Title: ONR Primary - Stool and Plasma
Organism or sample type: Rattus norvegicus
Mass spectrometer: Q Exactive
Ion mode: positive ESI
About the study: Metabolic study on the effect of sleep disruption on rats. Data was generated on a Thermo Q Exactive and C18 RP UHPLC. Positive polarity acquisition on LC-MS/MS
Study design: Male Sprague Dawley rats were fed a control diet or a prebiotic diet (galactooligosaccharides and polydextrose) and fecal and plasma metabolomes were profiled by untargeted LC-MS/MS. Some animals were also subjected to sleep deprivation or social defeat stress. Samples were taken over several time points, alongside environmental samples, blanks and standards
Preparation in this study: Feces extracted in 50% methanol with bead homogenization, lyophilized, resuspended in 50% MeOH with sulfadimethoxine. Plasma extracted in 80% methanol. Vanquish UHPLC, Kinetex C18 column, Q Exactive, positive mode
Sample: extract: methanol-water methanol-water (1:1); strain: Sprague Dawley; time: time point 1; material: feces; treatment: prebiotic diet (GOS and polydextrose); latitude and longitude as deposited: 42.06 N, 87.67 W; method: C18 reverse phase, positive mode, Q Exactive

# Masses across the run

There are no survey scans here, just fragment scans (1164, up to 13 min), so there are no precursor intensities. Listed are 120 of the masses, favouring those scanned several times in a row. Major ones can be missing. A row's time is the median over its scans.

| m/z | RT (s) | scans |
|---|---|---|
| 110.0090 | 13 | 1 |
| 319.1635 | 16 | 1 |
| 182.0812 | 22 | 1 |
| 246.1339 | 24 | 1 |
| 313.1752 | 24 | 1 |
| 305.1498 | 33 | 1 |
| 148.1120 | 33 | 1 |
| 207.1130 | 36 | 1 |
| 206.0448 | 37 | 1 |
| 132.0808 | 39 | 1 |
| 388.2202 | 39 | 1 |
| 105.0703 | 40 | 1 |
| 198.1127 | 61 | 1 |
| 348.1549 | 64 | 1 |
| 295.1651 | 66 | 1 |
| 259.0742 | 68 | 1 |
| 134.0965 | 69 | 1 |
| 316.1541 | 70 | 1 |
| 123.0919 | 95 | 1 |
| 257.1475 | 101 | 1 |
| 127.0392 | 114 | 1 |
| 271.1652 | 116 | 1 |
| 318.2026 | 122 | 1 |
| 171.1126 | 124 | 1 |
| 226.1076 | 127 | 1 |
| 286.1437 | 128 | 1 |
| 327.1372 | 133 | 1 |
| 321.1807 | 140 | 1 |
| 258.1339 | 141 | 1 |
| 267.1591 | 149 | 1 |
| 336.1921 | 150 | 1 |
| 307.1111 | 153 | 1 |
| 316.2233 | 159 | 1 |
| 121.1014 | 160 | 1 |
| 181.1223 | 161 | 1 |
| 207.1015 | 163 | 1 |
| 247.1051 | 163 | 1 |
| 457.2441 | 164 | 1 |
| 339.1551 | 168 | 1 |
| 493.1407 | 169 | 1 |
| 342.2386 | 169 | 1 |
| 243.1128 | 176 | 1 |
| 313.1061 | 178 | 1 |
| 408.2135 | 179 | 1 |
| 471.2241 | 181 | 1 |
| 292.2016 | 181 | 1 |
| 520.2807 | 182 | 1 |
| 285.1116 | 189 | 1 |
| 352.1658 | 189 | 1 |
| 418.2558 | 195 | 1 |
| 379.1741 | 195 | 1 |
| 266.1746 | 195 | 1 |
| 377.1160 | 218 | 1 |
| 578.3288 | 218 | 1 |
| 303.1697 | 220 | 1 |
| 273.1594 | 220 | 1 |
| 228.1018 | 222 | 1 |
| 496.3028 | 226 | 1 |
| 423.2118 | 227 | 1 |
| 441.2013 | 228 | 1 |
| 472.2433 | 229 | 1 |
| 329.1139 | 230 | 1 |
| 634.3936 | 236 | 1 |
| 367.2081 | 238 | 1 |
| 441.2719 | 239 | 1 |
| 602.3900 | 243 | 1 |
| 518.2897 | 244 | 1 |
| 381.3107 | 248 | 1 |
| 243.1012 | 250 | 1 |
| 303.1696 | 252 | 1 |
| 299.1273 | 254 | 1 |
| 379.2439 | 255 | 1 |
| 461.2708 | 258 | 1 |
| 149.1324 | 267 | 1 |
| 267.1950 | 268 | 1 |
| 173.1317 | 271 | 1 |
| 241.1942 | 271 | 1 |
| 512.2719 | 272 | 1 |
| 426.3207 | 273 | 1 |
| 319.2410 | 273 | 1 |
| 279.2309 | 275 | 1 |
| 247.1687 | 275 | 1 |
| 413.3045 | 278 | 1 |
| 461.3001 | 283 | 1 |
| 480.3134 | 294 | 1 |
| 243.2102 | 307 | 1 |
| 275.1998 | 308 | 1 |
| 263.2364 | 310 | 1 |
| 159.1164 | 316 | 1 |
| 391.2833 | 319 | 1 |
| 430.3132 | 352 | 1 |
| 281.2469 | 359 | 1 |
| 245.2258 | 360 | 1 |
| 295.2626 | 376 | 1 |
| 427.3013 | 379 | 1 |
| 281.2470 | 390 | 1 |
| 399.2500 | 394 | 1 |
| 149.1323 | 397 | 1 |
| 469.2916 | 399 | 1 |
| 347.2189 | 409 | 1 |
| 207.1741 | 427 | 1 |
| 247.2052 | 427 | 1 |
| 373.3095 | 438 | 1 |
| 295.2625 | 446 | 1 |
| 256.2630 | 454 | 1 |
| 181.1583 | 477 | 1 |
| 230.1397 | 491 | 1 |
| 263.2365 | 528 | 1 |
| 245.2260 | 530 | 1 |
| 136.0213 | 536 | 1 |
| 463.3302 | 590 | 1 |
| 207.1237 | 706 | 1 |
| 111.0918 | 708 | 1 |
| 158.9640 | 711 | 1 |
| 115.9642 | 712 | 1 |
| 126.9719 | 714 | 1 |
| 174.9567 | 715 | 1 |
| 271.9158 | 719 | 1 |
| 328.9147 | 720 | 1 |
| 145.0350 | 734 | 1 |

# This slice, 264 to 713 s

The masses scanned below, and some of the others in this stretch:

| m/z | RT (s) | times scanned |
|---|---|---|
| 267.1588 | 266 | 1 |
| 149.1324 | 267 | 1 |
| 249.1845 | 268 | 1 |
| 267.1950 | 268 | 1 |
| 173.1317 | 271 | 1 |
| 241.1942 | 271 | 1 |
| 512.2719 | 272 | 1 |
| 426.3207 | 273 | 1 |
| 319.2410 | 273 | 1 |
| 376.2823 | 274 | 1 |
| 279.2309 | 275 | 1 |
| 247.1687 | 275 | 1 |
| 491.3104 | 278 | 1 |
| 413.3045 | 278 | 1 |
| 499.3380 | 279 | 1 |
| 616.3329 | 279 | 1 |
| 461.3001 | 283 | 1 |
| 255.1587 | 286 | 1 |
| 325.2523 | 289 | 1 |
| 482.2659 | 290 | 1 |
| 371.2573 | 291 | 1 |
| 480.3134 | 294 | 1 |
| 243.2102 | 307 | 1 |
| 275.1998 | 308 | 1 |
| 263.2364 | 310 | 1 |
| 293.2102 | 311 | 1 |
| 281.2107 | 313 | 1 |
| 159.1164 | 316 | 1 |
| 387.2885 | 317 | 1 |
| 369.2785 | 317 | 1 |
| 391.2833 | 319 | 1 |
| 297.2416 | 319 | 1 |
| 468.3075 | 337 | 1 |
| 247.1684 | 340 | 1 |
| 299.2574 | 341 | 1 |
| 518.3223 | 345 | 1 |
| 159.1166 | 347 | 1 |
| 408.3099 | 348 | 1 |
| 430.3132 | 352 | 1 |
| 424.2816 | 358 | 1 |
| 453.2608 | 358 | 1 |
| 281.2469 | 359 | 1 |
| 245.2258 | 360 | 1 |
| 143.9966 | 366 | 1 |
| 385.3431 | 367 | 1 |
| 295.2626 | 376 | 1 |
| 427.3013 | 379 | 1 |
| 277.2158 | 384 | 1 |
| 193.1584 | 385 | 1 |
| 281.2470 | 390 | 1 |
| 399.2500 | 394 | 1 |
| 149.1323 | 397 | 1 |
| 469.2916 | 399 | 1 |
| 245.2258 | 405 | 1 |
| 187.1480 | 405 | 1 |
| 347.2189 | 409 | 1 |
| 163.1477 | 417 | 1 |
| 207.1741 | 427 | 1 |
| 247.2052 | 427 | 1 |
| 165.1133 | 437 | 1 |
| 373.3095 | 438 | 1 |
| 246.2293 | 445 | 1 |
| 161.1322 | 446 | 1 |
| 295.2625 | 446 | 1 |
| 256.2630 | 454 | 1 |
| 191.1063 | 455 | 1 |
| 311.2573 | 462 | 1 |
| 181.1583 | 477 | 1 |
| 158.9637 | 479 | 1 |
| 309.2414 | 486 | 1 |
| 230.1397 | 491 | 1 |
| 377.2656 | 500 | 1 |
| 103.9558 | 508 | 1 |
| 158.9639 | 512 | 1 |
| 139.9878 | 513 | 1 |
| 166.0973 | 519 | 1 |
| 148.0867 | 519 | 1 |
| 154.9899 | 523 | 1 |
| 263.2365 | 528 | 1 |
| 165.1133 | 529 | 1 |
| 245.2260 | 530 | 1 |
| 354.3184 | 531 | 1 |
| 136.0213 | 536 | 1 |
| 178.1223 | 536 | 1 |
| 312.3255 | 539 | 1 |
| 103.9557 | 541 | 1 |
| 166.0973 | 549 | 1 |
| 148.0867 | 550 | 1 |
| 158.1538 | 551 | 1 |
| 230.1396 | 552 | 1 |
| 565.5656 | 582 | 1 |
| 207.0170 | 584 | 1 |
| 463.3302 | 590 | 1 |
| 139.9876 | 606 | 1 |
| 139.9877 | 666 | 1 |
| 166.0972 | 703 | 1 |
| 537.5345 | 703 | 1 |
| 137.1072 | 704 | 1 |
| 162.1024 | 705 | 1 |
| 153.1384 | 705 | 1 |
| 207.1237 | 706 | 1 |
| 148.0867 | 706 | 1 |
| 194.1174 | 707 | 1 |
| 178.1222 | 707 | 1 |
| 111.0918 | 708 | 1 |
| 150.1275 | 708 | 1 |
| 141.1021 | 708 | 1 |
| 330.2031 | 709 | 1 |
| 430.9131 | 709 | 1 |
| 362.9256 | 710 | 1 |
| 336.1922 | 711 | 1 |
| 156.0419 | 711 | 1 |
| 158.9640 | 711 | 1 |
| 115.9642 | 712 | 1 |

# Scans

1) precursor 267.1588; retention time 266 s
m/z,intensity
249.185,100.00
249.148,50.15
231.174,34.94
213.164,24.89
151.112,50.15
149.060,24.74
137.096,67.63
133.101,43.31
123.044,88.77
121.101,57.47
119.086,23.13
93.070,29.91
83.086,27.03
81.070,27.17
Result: Ion C15H23O4+, likely [M+H]+ of C15H22O4; structure open.
Chance of each structure for C15H22O4 [M+H]+:
- O=C(O)CCCCCCCCc1ccc(O)c(O)c1 22%
- O=C(O)CCCCCCCCc1cc(O)cc(O)c1 (in silico) 3%
- none of these 75%
Peak formulas, by exact mass:
- 81.070 C6H9+ (C9H14O4 lost)
- 83.086 C6H11+ (C9H12O4 lost)
- 93.070 C7H9+ (C8H14O4 lost)
- 119.086 C9H11+ (C6H12O4 lost)
- 121.101 C9H13+ (C6H10O4 lost)
- 123.044 C7H7O2+ (C8H16O2 lost)
- 133.101 C10H13+ (C5H10O4 lost)
- 137.096 C9H13O+ (C6H10O3 lost)
- 149.060 C9H9O2+ (C6H14O2 lost)
- 151.112 C10H15O+ (C5H8O3 lost)
- 249.148 C15H21O3+ (H2O lost)

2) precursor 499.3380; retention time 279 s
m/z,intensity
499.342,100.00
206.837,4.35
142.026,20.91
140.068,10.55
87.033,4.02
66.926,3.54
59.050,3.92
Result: Tentative composition C24H49O10+. What was isolated is the M+2 isotope of that ion.

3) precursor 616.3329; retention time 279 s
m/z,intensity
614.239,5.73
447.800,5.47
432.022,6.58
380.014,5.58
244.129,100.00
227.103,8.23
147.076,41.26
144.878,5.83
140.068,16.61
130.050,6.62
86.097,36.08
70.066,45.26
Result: Small ions: 147.076 C5H11N2O3+, 130.050 C5H8NO3+, 86.097 C5H12N+, 70.066 C4H8N+. Possible markers: 86.097 (leucine or isoleucine immonium), 70.066 (proline immonium).

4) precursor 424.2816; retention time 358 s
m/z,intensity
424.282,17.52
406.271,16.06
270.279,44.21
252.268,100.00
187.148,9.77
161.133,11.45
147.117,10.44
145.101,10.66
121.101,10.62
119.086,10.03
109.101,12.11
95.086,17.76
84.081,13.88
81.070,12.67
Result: Tentatively the lipid LPE O-15:1 (C20H42NO6P, [M+H]+).
Peak formulas, by exact mass:
- 81.070 C6H9+
- 84.081 C5H10N+
- 95.086 C7H11+
- 109.101 C8H13+
- 119.086 C9H11+
- 121.101 C9H13+
- 145.101 C11H13+
- 147.117 C11H15+
- 161.133 C12H17+
- 187.148 C14H19+
- 252.268 C17H34N+ (C3H9O6P lost)
- 270.279 C17H36NO+ (C3H7O5P lost)
- 406.271 C20H41NO5P+ (H2O lost)
- 424.282 C20H43NO6P+ precursor

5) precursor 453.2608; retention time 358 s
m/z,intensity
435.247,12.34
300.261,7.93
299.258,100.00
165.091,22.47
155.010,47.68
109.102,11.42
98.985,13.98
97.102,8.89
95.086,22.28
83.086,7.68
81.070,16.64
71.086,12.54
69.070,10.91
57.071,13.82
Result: Tentative composition C21H42O8P+. Class: Glycerophospholipids.
Peak formulas, by exact mass:
- 57.071 C4H9+
- 69.070 C5H9+
- 71.086 C5H11+
- 81.070 C6H9+
- 83.086 C6H11+
- 95.086 C7H11+
- 97.102 C7H13+
- 98.985 H4O4P+
- 109.102 C8H13+
- 155.010 C3H8O5P+
- 165.091 C10H13O2+
- 299.258 C18H35O3+ (C3H7O5P lost)

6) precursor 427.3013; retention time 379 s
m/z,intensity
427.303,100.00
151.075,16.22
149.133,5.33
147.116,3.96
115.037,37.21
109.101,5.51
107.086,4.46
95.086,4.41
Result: Small ions: 149.133 C11H17+, 109.101 C8H13+, 107.086 C8H11+, 95.086 C7H11+.

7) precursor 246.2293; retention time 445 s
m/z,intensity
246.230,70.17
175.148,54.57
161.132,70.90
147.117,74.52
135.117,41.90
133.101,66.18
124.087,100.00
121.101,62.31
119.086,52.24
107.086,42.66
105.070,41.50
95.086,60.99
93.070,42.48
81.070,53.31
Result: Ion formula C18H29+; adduct and structure open. What was isolated is the M+1 isotope of that ion.

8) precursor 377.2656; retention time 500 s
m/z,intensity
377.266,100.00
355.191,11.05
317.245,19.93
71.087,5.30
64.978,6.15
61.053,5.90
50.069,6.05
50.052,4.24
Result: Ion formula C21H38NaO4+; adduct and structure open. This scan alone may not settle the call.

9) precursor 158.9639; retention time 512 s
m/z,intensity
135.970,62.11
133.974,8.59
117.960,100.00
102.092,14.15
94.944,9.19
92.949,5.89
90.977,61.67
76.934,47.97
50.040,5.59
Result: Reads as salt cluster ion.

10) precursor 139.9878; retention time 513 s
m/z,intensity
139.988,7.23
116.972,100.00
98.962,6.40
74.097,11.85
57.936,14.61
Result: Reads as inorganic or metal-containing ion. This scan alone may not settle the call.

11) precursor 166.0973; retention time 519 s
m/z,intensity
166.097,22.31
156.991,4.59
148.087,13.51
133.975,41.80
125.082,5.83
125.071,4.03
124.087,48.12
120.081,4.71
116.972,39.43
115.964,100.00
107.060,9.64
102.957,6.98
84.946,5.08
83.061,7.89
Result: Ion formula C8H12N3O+; adduct and structure open. This scan alone may not settle the call. Much of the strong signal is not assigned to this ion.

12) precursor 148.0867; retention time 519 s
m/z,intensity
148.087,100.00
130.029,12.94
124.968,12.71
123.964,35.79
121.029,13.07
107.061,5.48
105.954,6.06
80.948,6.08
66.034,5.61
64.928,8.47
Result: Tentative composition C8H10N3+. Possibly formed in the source.

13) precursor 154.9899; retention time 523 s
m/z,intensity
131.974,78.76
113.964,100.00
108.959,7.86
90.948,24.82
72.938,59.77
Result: Reads as inorganic or metal-containing ion.

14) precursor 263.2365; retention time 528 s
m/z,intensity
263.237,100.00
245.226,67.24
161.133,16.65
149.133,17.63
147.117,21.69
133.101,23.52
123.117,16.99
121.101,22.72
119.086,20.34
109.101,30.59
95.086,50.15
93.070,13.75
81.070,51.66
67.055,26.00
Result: Ion formula C18H31O+; adduct and structure open. Class: Fatty Acyls.
Peak formulas, by exact mass:
- 67.055 C5H7+ (C13H24O lost)
- 81.070 C6H9+ (C12H22O lost)
- 93.070 C7H9+ (C11H22O lost)
- 95.086 C7H11+ (C11H20O lost)
- 109.101 C8H13+ (C10H18O lost)
- 119.086 C9H11+ (C9H20O lost)
- 121.101 C9H13+ (C9H18O lost)
- 123.117 C9H15+ (C9H16O lost)
- 133.101 C10H13+ (C8H18O lost)
- 147.117 C11H15+ (C7H16O lost)
- 149.133 C11H17+ (C7H14O lost)
- 161.133 C12H17+ (C6H14O lost)
- 245.226 C18H29+ (H2O lost)
- 263.237 C18H31O+ precursor

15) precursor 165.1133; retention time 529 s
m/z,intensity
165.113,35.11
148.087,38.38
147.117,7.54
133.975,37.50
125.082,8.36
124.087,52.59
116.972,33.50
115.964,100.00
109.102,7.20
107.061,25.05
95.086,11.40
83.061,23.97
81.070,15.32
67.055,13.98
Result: Tentative composition C8H13N4+.
Peak formulas, by exact mass:
- 67.055 C5H7+ (C3H6N4 lost)
- 81.070 C6H9+ (C2H4N4 lost)
- 83.061 C4H7N2+ (C4H6N2 lost)
- 107.061 C6H7N2+ (C2H6N2 lost)
- 124.087 C6H10N3+ (C2H3N lost)
- 125.082 C5H9N4+ (C3H4 lost)
- 148.087 C8H10N3+ (NH3 lost)
- 165.113 C8H13N4+ precursor

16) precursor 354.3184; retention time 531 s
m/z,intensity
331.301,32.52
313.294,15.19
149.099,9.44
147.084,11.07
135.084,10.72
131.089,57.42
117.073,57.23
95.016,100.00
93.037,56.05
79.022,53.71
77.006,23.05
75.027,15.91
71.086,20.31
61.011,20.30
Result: Small ions: 71.086 C5H11+.

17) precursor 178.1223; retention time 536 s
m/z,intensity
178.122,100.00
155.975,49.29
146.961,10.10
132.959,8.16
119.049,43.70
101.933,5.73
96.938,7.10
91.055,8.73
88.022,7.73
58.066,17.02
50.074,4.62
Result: Ion formula C11H16NO+; adduct and structure open.

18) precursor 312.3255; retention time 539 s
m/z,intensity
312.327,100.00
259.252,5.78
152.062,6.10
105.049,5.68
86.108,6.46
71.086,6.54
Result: Ion formula C20H42NO+; adduct and structure open.

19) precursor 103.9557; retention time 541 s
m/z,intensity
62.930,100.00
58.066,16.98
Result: Reads as inorganic or metal-containing ion. This scan alone may not settle the call.

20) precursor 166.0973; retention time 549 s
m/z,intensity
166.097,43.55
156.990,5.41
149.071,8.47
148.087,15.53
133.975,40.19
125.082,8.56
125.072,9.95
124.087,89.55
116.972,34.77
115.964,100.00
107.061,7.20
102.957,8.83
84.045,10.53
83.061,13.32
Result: Ion formula C8H12N3O+; adduct and structure open. This scan alone may not settle the call.

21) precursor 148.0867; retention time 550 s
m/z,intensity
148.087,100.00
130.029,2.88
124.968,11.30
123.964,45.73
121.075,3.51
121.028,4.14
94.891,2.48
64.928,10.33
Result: Tentative composition C8H10N3+. This scan alone may not settle the call.

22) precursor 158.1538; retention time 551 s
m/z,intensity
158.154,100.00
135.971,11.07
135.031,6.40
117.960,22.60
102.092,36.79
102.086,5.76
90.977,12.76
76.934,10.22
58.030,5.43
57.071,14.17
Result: Ion C9H20NO+, likely [M+H]+ of C9H19NO; structure open.

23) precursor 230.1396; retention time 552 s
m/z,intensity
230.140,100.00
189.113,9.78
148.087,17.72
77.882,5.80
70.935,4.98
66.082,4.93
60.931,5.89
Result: Ion formula C12H16N5+; adduct and structure open. This scan alone may not settle the call.
Peak formulas, by exact mass:
- 148.087 C8H10N3+ (C4H6N2 lost)
- 189.113 C10H13N4+ (C2H3N lost)
- 230.140 C12H16N5+ precursor

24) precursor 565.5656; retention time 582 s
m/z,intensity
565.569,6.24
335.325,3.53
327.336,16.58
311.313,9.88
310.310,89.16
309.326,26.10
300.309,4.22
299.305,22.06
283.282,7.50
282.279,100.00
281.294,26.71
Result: Likely N-[2-(hexadecanoylamino)ethyl]octadecanamide, CCCCCCCCCCCCCCCCCC(=O)NCCNC(=O)CCCCCCCCCCCCCCC or a close isomer (C36H72N2O2, [M+H]+). Class: Fatty Acyls.
Peak formulas, by exact mass:
- 282.279 C18H36NO+
- 299.305 C18H39N2O+
- 309.326 C20H41N2+
- 310.310 C20H40NO+
- 565.569 C36H73N2O2+ precursor

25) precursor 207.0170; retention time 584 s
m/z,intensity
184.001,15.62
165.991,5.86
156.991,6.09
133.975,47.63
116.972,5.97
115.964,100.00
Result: Reads as inorganic or metal-containing ion. This scan alone may not settle the call.

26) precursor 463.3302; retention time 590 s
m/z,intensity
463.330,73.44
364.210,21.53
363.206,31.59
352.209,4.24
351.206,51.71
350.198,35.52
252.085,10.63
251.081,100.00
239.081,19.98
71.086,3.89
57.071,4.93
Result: Tentatively 1,4-bis(octylamino)anthracene-9,10-dione, CCCCCCCCNc1ccc(NCCCCCCCC)c2c1C(=O)c1ccccc1C2=O or a related isomer (C30H42N2O2, [M+H]+). Class: Anthracenes.
Chance of each structure for C30H42N2O2 [M+H]+:
- 1,4-bis(octylamino)anthracene-9,10-dione, CCCCCCCCNc1ccc(NCCCCCCCC)c2c1C(=O)c1ccccc1C2=O 26%
- 1,4-bis(2-ethylhexylamino)anthracene-9,10-dione, CCCCC(CC)CNc1ccc(NCC(CC)CCCC)c2c1C(=O)c1ccccc1C2=O 26%
- none of these 48%
Peak formulas, by exact mass:
- 57.071 C4H9+
- 239.081 C14H11N2O2+
- 251.081 C15H11N2O2+
- 350.198 C22H26N2O2+•
- 351.206 C22H27N2O2+ (C8H16 lost)
- 363.206 C23H27N2O2+ (C7H16 lost)
- 463.330 C30H43N2O2+ precursor

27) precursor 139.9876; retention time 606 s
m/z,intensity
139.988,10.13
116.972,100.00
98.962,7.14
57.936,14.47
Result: Reads as inorganic or metal-containing ion.

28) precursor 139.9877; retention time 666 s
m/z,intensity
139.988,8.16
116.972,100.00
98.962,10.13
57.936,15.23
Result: Reads as inorganic or metal-containing ion.

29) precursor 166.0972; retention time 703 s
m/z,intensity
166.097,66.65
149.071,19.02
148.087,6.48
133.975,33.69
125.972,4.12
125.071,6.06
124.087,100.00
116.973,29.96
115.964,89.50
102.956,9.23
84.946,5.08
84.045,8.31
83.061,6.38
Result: Ion formula C8H12N3O+; adduct and structure open. This scan alone may not settle the call.

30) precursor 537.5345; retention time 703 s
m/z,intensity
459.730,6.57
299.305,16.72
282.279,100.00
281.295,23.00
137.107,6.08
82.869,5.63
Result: Likely N-[2-(hexadecanoylamino)ethyl]hexadecanamide, CCCCCCCCCCCCCCCC(=O)NCCNC(=O)CCCCCCCCCCCCCCC or a close isomer (C34H68N2O2, [M+H]+). Class: Fatty Acyls.
Peak formulas, by exact mass:
- 137.107 C8H13N2+
- 281.295 C18H37N2+
- 282.279 C18H36NO+

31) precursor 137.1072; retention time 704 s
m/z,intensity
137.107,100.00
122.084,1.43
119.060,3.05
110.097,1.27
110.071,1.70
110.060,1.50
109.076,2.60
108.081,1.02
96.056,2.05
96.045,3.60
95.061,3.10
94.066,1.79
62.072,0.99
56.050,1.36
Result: Ion formula C8H13N2+; adduct and structure open.

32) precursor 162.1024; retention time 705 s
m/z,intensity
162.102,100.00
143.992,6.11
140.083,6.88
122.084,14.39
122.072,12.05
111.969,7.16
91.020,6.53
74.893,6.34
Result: Ion formula C9H12N3+; adduct and structure open. This scan alone may not settle the call.

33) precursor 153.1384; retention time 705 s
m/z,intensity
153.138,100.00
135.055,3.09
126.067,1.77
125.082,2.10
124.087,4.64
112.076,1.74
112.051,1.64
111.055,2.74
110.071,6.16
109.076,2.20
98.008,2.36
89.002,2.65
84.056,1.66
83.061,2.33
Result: Ion formula C9H17N2+; adduct and structure open. This scan alone may not settle the call.

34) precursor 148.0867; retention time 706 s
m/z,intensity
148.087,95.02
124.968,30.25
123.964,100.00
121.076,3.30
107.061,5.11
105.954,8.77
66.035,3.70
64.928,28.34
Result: Tentative composition C8H10N3+. Much of the strong signal is not assigned to this ion.

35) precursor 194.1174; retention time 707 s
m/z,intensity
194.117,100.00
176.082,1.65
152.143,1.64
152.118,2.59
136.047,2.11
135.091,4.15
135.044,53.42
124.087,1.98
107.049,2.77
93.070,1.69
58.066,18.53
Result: [M]+ of C11H16NO2; best candidate, uncertain: (4-carboxyphenyl)methyl-trimethylazanium, C[N+](C)(C)Cc1ccc(C(=O)O)cc1.
Chance of each structure for C11H16NO2 [M]+:
- (4-carboxyphenyl)methyl-trimethylazanium, C[N+](C)(C)Cc1ccc(C(=O)O)cc1 55%
- (3-carboxyphenyl)methyl-trimethylazanium, C[N+](C)(C)Cc1cccc(C(=O)O)c1 6%
- none of these 39%
Peak formulas, by exact mass:
- 58.066 C3H8N+ (C8H8O2 lost)
- 107.049 C7H7O+ (C4H9NO lost)
- 135.044 C8H7O2+ (C3H9N lost)
- 194.117 C11H16NO2+ precursor

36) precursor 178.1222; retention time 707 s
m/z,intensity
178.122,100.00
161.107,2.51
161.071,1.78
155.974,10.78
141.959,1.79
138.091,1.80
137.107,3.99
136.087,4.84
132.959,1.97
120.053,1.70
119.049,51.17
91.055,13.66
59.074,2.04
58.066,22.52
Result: Ion C11H16NO+, likely [M]+ of C11H16NO; structure open.
Chance of each structure for C11H16NO [M]+:
- trimethyl(phenacyl)azanium, C[N+](C)(C)CC(=O)c1ccccc1 15%
- (2-formylphenyl)methyl-trimethylazanium, C[N+](C)(C)Cc1ccccc1C=O 13%
- (4-formylphenyl)methyl-trimethylazanium, C[N+](C)(C)Cc1ccc(C=O)cc1 4%
- none of these 68%
Peak formulas, by exact mass:
- 58.066 C3H8N+ (C8H8O lost)
- 91.055 C7H7+ (C4H9NO lost)
- 119.049 C8H7O+ (C3H9N lost)
- 178.122 C11H16NO+ precursor

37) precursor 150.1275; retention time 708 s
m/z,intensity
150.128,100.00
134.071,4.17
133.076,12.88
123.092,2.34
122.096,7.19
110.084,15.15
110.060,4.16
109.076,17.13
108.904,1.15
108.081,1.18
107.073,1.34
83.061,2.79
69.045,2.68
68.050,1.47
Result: Ion formula C10H16N+; adduct and structure open.

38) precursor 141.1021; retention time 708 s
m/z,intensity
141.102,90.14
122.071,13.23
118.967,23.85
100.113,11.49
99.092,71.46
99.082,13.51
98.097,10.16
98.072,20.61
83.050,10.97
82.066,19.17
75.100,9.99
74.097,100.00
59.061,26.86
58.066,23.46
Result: Ion C7H13N2O+, likely [M+H]+ of C7H12N2O; structure open.
Peak formulas, by exact mass:
- 58.066 C3H8N+ (C4H5NO lost)
- 59.061 C2H7N2+ (C5H6O lost)
- 74.097 C4H12N+ (C3HNO lost)
- 82.066 C5H8N+ (C2H5NO lost)
- 83.050 C5H7O+ (C2H6N2 lost)
- 98.097 C6H12N+ (HNCO lost)
- 99.082 C6H11O+ (CH2N2 lost)
- 99.092 C5H11N2+ (C2H2O lost)
- 141.102 C7H13N2O+ precursor

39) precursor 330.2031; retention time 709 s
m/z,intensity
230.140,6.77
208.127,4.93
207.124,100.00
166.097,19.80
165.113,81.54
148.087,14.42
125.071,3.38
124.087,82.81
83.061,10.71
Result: Small ions: 166.097 C8H12N3O+, 165.113 C8H13N4+, 124.087 C6H10N3+, 83.061 C4H7N2+. Tentative formulas, best first: C16H24N7O+ 0.12.

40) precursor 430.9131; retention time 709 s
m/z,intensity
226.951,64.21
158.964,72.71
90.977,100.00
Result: Reads as salt cluster ion.

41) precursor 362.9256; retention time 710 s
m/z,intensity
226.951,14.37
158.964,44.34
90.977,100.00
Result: Reads as salt cluster ion.

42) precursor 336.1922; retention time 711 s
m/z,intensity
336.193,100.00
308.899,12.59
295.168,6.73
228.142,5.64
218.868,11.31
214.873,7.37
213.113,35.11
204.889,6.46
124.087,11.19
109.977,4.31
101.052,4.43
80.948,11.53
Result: Tentative composition C18H22N7+. This scan alone may not settle the call.

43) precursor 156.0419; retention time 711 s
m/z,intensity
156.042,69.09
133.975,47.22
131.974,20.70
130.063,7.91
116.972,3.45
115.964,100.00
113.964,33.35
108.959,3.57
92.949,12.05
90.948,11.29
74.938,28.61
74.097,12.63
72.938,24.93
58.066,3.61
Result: Reads as inorganic or metal-containing ion.

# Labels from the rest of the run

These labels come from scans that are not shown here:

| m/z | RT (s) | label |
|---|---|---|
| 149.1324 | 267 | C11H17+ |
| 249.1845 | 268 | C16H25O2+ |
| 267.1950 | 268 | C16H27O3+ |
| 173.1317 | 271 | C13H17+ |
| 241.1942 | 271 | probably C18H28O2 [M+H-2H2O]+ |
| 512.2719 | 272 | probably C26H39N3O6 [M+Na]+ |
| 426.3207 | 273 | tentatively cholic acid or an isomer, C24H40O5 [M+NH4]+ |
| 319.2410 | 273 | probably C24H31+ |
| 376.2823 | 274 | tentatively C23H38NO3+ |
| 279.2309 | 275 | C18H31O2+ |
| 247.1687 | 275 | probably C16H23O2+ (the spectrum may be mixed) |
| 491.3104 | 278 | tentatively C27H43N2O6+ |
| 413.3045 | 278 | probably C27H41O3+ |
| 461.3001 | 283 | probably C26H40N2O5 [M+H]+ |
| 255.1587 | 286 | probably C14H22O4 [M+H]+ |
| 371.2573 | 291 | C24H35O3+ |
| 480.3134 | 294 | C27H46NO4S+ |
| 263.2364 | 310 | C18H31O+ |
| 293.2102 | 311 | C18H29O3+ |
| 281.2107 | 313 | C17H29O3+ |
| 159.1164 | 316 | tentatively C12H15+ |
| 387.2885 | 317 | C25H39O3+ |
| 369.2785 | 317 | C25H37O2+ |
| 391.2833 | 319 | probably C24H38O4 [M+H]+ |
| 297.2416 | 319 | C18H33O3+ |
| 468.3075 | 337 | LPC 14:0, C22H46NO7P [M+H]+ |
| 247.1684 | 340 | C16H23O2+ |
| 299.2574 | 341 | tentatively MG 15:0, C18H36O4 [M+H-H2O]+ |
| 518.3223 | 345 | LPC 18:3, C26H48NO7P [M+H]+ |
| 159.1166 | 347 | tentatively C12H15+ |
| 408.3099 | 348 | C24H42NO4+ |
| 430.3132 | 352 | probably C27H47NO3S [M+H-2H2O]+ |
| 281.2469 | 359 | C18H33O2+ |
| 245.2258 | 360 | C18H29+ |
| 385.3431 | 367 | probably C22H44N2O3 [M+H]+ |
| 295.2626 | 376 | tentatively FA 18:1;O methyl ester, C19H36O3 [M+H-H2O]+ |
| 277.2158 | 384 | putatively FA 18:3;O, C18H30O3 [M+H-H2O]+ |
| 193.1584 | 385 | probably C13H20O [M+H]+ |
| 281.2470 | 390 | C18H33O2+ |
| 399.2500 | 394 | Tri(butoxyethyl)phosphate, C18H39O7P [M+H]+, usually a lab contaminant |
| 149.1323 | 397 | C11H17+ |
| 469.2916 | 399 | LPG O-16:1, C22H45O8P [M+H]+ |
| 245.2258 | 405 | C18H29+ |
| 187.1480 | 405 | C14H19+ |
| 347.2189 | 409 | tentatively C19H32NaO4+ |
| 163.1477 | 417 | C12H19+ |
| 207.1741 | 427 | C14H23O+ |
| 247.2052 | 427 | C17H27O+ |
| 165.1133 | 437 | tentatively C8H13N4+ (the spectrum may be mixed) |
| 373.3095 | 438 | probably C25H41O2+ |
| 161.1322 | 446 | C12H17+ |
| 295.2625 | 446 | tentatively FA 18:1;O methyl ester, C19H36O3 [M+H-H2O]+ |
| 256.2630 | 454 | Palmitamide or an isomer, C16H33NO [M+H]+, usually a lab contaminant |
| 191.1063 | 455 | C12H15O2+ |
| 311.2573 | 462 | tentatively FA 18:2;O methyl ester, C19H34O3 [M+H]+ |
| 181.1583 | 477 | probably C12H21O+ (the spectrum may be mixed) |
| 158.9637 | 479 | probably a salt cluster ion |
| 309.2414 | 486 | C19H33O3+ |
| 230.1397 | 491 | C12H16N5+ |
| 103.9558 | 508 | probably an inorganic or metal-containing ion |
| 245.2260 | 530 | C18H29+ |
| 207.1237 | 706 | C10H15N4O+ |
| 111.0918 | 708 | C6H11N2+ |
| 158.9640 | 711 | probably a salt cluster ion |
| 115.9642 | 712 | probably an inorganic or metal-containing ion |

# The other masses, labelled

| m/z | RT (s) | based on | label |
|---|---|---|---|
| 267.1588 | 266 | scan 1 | probably C15H22O4 [M+H]+ |
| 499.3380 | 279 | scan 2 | perhaps an isotope peak of C24H49O10+ |
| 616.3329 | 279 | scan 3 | unlabelled |
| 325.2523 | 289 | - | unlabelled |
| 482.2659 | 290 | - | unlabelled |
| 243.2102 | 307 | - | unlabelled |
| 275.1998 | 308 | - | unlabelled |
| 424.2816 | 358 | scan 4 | tentatively LPE O-15:1, C20H42NO6P [M+H]+ |
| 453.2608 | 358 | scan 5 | tentatively C21H42O8P+ |
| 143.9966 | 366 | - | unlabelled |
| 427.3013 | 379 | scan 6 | unlabelled |
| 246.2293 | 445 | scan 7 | perhaps an isotope peak of C18H29+ |
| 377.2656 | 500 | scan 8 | probably C21H38NaO4+ |
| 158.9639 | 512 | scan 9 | probably a salt cluster ion |
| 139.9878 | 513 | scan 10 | probably an inorganic or metal-containing ion |
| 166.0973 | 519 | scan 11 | probably C8H12N3O+ (the spectrum may be mixed) |
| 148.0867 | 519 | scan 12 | tentatively C8H10N3+ |
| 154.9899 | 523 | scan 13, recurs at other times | probably an inorganic or metal-containing ion (perhaps background, or a peak's tail) |
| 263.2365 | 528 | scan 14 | C18H31O+ |
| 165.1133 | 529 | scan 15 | tentatively C8H13N4+ |
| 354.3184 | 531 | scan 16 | unlabelled |
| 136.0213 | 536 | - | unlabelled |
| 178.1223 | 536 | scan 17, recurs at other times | probably C11H16NO+ (perhaps background, or a peak's tail) |
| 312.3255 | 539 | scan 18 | probably C20H42NO+ |
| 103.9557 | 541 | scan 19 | probably an inorganic or metal-containing ion |
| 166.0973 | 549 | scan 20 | probably C8H12N3O+ |
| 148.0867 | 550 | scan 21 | tentatively C8H10N3+ |
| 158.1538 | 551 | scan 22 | probably C9H19NO [M+H]+ |
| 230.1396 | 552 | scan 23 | probably C12H16N5+ |
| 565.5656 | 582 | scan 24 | likely N-[2-(hexadecanoylamino)ethyl]octadecanamide or an isomer, C36H72N2O2 [M+H]+, usually a lab contaminant |
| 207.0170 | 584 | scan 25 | probably an inorganic or metal-containing ion |
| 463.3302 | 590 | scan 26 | tentatively 1,4-bis(octylamino)anthracene-9,10-dione or an isomer, C30H42N2O2 [M+H]+, usually a lab contaminant |
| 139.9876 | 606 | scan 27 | probably an inorganic or metal-containing ion |
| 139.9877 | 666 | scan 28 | probably an inorganic or metal-containing ion |
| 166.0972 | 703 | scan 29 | probably C8H12N3O+ |
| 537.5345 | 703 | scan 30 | likely N-[2-(hexadecanoylamino)ethyl]hexadecanamide or an isomer, C34H68N2O2 [M+H]+, usually a lab contaminant |
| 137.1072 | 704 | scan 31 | probably C8H13N2+ |
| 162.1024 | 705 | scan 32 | probably C9H12N3+ |
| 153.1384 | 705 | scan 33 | probably C9H17N2+ |
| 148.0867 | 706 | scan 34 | tentatively C8H10N3+ (the spectrum may be mixed) |
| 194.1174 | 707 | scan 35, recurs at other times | tentatively (4-carboxyphenyl)methyl-trimethylazanium, C11H16NO2 [M]+, usually a lab contaminant (perhaps background, or a peak's tail) |
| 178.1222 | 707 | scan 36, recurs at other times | probably C11H16NO [M]+ (perhaps background, or a peak's tail) |
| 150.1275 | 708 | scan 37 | probably C10H16N+ |
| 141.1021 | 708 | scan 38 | probably C7H12N2O [M+H]+ |
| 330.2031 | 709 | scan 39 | unlabelled |
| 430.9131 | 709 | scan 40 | probably a salt cluster ion |
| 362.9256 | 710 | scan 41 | probably a salt cluster ion |
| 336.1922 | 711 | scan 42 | tentatively C18H22N7+ |
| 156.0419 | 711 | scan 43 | probably an inorganic or metal-containing ion |